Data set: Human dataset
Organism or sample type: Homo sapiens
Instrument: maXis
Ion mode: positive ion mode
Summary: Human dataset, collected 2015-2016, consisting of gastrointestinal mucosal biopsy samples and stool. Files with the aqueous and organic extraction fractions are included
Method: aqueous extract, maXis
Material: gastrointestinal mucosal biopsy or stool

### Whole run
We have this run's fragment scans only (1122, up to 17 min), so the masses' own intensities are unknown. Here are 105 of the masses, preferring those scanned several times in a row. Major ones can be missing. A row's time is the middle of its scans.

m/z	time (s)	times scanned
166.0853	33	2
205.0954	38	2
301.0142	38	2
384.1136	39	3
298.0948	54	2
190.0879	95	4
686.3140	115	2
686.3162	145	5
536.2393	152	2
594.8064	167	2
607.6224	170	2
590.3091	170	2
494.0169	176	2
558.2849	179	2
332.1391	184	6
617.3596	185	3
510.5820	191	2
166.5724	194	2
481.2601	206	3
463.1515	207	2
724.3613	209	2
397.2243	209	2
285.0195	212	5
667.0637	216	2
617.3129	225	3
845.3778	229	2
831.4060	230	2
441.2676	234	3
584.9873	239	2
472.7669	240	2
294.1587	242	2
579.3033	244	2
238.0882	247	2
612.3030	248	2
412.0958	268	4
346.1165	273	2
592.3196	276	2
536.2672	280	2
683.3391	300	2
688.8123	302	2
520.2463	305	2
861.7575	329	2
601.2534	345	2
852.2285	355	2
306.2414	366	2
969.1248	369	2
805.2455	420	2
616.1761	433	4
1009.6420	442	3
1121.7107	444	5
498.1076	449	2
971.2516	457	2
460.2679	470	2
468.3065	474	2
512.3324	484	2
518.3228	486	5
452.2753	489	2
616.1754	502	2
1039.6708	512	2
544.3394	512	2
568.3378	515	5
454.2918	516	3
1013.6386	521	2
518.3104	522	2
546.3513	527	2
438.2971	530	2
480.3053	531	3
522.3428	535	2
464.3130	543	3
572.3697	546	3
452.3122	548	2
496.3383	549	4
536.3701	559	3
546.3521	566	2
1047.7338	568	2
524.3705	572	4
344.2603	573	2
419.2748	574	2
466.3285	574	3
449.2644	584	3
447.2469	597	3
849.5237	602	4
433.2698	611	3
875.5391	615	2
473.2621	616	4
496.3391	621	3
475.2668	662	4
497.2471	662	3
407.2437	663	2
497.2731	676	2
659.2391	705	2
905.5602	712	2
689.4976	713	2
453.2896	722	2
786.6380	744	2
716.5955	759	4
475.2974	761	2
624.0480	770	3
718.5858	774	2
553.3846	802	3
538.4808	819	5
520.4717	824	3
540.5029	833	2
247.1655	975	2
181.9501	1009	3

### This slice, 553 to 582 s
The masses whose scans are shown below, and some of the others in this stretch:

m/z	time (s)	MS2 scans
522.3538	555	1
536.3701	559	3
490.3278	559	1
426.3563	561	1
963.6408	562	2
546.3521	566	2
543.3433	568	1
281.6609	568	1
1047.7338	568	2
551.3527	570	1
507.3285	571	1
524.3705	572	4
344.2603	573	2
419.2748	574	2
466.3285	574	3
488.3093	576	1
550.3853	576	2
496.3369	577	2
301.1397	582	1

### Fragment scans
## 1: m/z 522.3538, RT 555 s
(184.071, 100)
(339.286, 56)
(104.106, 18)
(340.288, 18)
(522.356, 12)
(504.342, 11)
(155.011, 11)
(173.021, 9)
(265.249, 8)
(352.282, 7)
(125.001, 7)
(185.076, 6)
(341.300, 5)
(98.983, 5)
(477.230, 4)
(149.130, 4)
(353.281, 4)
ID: lysophosphatidylcholine; LPC 18:1; C26H52NO7P; [M+H]+.
Peak formulas, by exact mass: 522.356 = C26H53NO7P+ (precursor) | 504.342 = C26H51NO6P+ | 352.282 = C21H38NO3+ | 341.300 = C21H41O3+ | 339.286 = C21H39O3+ | 265.249 = C18H33O+ | 184.071 = C5H15NO4P+ | 125.001 = C2H6O4P+ | 104.106 = C5H14NO+ | 98.983 = H4O4P+

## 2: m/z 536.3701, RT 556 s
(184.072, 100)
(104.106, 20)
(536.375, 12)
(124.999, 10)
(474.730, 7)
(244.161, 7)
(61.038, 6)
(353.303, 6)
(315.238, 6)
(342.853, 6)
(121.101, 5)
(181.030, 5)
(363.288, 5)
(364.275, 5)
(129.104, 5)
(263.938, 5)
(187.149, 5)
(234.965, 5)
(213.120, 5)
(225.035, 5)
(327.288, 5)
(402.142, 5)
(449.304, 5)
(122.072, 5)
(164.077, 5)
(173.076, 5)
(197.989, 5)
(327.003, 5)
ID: LPC 19:1, C27H54NO7P, [M+H]+; lysophosphatidylcholine by its class-specific fragments.
Peak formulas, by exact mass: 353.303 = C22H41O3+ | 327.288 = C20H39O3+ | 184.072 = C5H15NO4P+ | 124.999 = C2H6O4P+ | 121.101 = C9H13+ | 104.106 = C5H14NO+

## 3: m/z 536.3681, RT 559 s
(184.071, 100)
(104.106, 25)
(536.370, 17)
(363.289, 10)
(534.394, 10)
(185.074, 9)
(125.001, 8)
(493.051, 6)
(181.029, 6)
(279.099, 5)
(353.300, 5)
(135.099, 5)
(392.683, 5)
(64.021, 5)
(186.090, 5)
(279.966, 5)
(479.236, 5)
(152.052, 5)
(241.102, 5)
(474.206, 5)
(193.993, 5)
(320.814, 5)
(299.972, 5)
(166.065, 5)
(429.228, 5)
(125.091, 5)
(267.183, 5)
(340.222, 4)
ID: Lipid: LPC 19:1 (C27H54NO7P, [M+H]+).
Peak formulas, by exact mass: 536.370 = C27H55NO7P+ (precursor) | 353.300 = C22H41O3+ | 340.222 = C15H35NO5P+ | 186.090 = C12H12NO+ | 184.071 = C5H15NO4P+ | 166.065 = C12H8N+ | 135.099 = C6H15O3+ | 104.106 = C5H14NO+

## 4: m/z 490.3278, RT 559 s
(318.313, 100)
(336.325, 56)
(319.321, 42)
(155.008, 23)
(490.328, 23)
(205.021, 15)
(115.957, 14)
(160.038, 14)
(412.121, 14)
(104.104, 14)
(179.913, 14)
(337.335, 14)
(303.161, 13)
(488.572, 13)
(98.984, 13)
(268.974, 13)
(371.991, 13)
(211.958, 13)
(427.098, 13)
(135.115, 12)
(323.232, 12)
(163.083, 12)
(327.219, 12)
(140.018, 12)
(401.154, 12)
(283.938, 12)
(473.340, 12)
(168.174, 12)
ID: Tentatively the lipid LPE O-20:3 (C25H48NO6P, [M+H]+). This scan alone may not settle the call.
Peak formulas, by exact mass: 490.328 = C25H49NO6P+ (precursor) | 336.325 = C22H42NO+ | 318.313 = C22H40N+ | 168.174 = C11H22N+ | 160.038 = C9H6NO2+ | 155.008 = C3H8O5P+ | 135.115 = C10H15+ | 98.984 = H4O4P+

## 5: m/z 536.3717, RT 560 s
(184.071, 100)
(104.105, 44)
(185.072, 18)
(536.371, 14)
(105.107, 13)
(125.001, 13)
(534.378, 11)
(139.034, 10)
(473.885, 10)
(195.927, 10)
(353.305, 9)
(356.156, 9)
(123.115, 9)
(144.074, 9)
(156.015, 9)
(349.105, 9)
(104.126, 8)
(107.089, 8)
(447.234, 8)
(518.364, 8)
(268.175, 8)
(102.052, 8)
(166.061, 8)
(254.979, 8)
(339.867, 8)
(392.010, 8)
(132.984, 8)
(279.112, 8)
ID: Fragments are those of a lysophosphatidylcholine. Mass fits LPC 19:1, C27H54NO7P, as [M+H]+. Double-bond position and branching are not determined.
Peak formulas, by exact mass: 536.371 = C27H55NO7P+ (precursor) | 353.305 = C22H41O3+ | 184.071 = C5H15NO4P+ | 166.061 = C5H13NO3P+ | 123.115 = C9H15+ | 104.105 = C5H14NO+ | 102.052 = C4H8NO2+

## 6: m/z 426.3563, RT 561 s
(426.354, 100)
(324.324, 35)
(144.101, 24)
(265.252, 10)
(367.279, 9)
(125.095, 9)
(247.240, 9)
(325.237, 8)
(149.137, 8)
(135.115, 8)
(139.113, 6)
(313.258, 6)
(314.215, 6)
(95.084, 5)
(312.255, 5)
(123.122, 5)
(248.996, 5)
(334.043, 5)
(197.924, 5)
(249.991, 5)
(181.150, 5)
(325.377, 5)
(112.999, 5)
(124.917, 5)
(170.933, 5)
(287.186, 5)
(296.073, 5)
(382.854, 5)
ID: Tentative composition C25H48NO4+.

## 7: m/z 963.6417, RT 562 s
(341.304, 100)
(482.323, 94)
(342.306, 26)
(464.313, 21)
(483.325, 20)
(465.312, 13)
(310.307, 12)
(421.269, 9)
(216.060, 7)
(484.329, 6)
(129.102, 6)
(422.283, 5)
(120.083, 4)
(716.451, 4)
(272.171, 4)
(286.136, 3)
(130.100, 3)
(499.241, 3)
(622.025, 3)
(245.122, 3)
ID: Composition C46H97N2O14P2+; not identified further. Likely class: Glycerophospholipids.
Peak formulas, by exact mass: 310.307 = C20H40NO+ | 216.060 = C5H15NO6P+

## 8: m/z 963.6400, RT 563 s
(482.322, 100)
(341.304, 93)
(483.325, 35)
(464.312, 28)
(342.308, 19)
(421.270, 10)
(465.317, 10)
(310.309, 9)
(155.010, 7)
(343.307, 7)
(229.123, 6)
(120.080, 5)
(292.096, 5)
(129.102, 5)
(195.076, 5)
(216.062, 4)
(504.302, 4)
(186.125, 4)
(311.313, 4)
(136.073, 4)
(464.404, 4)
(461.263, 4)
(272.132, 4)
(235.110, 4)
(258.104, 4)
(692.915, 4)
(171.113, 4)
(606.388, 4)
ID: Composition C46H97N2O14P2+; not identified further. Likely class: Glycerophospholipids.
Peak formulas, by exact mass: 464.404 = C29H54NO3+ | 310.309 = C20H40NO+ | 292.096 = C18H14NO3+ | 186.125 = C13H16N+ | 155.010 = C3H8O5P+ | 136.073 = C8H10NO+

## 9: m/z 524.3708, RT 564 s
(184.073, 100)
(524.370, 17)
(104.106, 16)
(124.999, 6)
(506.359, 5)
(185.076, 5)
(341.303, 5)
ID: LPC 18:0, C26H54NO7P, [M+H]+; lysophosphatidylcholine by its class-specific fragments.
Peak formulas, by exact mass: 524.370 = C26H55NO7P+ (precursor) | 506.359 = C26H53NO6P+ | 341.303 = C21H41O3+ | 124.999 = C2H6O4P+ | 104.106 = C5H14NO+

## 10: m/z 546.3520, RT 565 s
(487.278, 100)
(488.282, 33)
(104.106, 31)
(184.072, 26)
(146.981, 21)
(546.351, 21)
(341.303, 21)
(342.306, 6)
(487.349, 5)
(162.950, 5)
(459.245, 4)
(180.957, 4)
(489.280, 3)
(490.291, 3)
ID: Tentative: LPC 18:0 (C26H54NO7P, [M+Na]+). (lysophosphatidylcholine).
Peak formulas, by exact mass: 546.351 = C26H54NNaO7P+ (precursor) | 487.278 = C23H45NaO7P+ | 341.303 = C21H41O3+ | 146.981 = C2H5NaO4P+ | 104.106 = C5H14NO+

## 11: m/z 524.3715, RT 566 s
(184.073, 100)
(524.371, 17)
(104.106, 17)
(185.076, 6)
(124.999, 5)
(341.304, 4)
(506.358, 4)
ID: Lipid: LPC 18:0 (C26H54NO7P, [M+H]+).
Peak formulas, by exact mass: 524.371 = C26H55NO7P+ (precursor) | 506.358 = C26H53NO6P+ | 341.304 = C21H41O3+ | 124.999 = C2H6O4P+ | 104.106 = C5H14NO+

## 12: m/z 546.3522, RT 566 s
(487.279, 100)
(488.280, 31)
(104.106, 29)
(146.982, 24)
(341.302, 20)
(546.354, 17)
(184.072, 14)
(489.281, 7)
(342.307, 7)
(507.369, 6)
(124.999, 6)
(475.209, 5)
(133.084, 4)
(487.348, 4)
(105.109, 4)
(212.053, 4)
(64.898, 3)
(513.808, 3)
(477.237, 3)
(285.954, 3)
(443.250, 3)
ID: Level 3: C26H54NO7P | [M+Na]+ | LPC 18:0 or isomer. Branching and the place of the chain on the backbone are not determined. (lysophosphatidylcholine).
Peak formulas, by exact mass: 546.354 = C26H54NNaO7P+ (precursor) | 487.279 = C23H45NaO7P+ | 443.250 = C21H41NaO6P+ | 341.302 = C21H41O3+ | 104.106 = C5H14NO+

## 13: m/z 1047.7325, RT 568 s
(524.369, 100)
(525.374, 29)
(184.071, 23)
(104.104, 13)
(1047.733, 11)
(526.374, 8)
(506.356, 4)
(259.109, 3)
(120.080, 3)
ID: Comes out with scan 9, and the two masses fit one molecule, C26H54NO7P, as [M+H]+ there and [2M+H]+ here. That would make the ion C52H109N2O14P2+.

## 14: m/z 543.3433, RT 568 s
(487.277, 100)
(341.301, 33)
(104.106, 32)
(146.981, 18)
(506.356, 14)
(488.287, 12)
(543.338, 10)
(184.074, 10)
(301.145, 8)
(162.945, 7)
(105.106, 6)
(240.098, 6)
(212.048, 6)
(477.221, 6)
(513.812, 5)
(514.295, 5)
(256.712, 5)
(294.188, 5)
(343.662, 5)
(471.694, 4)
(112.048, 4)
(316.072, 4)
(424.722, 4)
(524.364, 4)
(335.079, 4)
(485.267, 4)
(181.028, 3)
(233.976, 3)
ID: Neutral losses: C4H8 to 487.277. Fragments with one fitting formula: 104.106 C5H14NO+. Commonly read as 104.106 (choline), though other structures fit.

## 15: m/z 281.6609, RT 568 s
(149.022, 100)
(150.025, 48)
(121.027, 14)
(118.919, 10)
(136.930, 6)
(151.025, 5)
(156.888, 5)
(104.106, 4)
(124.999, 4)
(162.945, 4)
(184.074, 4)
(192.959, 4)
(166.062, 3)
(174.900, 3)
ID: Reads as inorganic or metal-containing ion. This scan alone may not settle the call.

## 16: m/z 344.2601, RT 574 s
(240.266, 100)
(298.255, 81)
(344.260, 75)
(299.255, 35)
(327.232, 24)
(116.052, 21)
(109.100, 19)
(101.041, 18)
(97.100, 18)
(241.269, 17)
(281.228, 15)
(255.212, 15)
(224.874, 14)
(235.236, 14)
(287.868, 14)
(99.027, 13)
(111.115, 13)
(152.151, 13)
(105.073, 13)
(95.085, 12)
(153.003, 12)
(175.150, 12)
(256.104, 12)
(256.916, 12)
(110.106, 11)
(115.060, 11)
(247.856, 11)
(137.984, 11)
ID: C19H38NO2S+; most likely C19H37NO2S as [M+H]+. No structure assigned. Likely class: Carboxylic acids and derivatives. This scan alone may not settle the call.
Candidates for C19H37NO2S [M+H]+, with the chance of each: CCCCCCCCCCCCCCCC1NC(C(=O)O)CS1 (in silico) 0.18 | not listed 0.82
Peak formulas, by exact mass: 344.260 = C19H38NO2S+ (precursor) | 327.232 = C19H35O2S+ | 298.255 = C18H36NS+ | 281.228 = C18H33S+ | 255.212 = C16H31S+ | 240.266 = C16H34N+ | 175.150 = C10H23S+ | 116.052 = C5H10NS+ | 111.115 = C8H15+ | 109.100 = C8H13+ | 105.073 = C5H13S+ | 101.041 = C5H9S+ | 99.027 = C5H7S+ | 97.100 = C7H13+ | 95.085 = C7H11+

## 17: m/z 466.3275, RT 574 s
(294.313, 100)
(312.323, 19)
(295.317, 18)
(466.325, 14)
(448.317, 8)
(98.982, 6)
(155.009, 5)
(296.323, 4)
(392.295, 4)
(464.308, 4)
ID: C23H49NO6P+; most likely C23H48NO6P as [M+H]+. No structure assigned. Likely class: Glycerophospholipids.
Candidates for C23H48NO6P [M+H]+, with the chance of each: CCCCCCCCC=CCCCCCCCCNCCOP(=O)(O)OCC(O)CO (in silico) 0.09 | not listed 0.91
Peak formulas, by exact mass: 466.325 = C23H49NO6P+ (precursor) | 448.317 = C23H47NO5P+ | 312.323 = C20H42NO+ | 294.313 = C20H40N+ | 155.009 = C3H8O5P+ | 98.982 = H4O4P+

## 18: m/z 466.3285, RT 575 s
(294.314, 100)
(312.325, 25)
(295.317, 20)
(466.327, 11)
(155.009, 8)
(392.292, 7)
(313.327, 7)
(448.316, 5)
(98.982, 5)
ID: C23H49NO6P+; most likely C23H48NO6P as [M+H]+. No structure assigned. Likely class: Glycerophospholipids.
Candidates for C23H48NO6P [M+H]+, with the chance of each: CCCCCCCCC=CCCCCCCCCNCCOP(=O)(O)OCC(O)CO (in silico) 0.09 | not listed 0.91
Peak formulas, by exact mass: 466.327 = C23H49NO6P+ (precursor) | 448.316 = C23H47NO5P+ | 392.292 = C20H43NO4P+ | 312.325 = C20H42NO+ | 294.314 = C20H40N+ | 155.009 = C3H8O5P+ | 98.982 = H4O4P+

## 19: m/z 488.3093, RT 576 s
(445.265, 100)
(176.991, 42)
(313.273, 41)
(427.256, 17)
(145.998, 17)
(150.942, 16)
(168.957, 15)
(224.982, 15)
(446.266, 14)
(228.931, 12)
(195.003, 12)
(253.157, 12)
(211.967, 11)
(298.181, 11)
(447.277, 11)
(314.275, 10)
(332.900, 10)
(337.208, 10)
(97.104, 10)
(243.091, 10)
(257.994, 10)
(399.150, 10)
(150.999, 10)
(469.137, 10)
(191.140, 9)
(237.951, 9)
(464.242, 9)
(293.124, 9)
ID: Elutes with scan 17, and the two masses fit one molecule, C23H48NO6P, as [M+H]+ there and [M+Na]+ here. Likely the lipid LPE O-18:1 (C23H48NO6P, [M+Na]+).
Peak formulas, by exact mass: 447.277 = C21H45NaO6P+ | 445.265 = C21H43NaO6P+ | 427.256 = C21H41NaO5P+ | 313.273 = C19H37O3+ | 176.991 = C3H7NaO5P+

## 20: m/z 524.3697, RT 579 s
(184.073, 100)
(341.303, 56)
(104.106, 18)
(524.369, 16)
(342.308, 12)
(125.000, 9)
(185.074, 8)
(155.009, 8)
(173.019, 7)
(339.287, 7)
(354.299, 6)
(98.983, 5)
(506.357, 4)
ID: lysophosphatidylcholine; LPC 18:0; C26H54NO7P; [M+H]+. Branching and the place of the chain on the backbone are not determined.
Peak formulas, by exact mass: 524.369 = C26H55NO7P+ (precursor) | 354.299 = C21H40NO3+ | 341.303 = C21H41O3+ | 339.287 = C21H39O3+ | 173.019 = C3H10O6P+ | 155.009 = C3H8O5P+ | 125.000 = C2H6O4P+ | 104.106 = C5H14NO+ | 98.983 = H4O4P+

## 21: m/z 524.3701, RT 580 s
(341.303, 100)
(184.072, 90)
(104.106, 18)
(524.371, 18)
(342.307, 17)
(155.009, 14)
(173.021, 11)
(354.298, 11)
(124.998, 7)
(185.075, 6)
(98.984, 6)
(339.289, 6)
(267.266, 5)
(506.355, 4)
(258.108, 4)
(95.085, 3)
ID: Fragments are those of a lysophosphatidylcholine. Mass fits LPC 18:0, C26H54NO7P, as [M+H]+. The spectrum gives chain length, not branching or attachment site.
Peak formulas, by exact mass: 524.371 = C26H55NO7P+ (precursor) | 506.355 = C26H53NO6P+ | 354.298 = C21H40NO3+ | 341.303 = C21H41O3+ | 339.289 = C21H39O3+ | 267.266 = C18H35O+ | 184.072 = C5H15NO4P+ | 155.009 = C3H8O5P+ | 124.998 = C2H6O4P+ | 104.106 = C5H14NO+ | 98.984 = H4O4P+

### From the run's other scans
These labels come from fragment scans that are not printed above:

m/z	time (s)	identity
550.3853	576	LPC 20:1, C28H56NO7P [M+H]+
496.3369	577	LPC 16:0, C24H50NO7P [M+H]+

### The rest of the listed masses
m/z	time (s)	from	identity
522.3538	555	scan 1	LPC 18:1, C26H52NO7P [M+H]+
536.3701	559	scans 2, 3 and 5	LPC 19:1, C27H54NO7P [M+H]+
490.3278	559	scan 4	tentatively LPE O-20:3, C25H48NO6P [M+H]+
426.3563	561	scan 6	tentatively C25H48NO4+
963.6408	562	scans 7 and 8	C46H97N2O14P2+
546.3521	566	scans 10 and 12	tentatively LPC 18:0 or an isomer, C26H54NO7P [M+Na]+
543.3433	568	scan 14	unknown
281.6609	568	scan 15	probably an inorganic or metal-containing ion
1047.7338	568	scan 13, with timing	probably [2M+H]+ of the molecule that gives 524.3705 (LPC 18:0)
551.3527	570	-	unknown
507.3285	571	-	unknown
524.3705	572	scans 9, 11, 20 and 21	LPC 18:0, C26H54NO7P [M+H]+
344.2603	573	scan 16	probably C19H37NO2S [M+H]+
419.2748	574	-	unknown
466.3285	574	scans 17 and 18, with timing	probably [M+H]+ of the molecule that gives 488.3093 (likely LPE O-18:1)
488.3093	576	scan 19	likely LPE O-18:1, C23H48NO6P [M+Na]+
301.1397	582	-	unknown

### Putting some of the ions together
- At 572 s, 2 masses probably come from one molecule, LPC 18:0 (C26H54NO7P): 524.3705 [M+H]+ and 1047.7338 [2M+H]+.
- At 576 s, 2 masses probably come from one molecule, likely LPE O-18:1 (C23H48NO6P): 488.3093 [M+Na]+ and 466.3285 [M+H]+.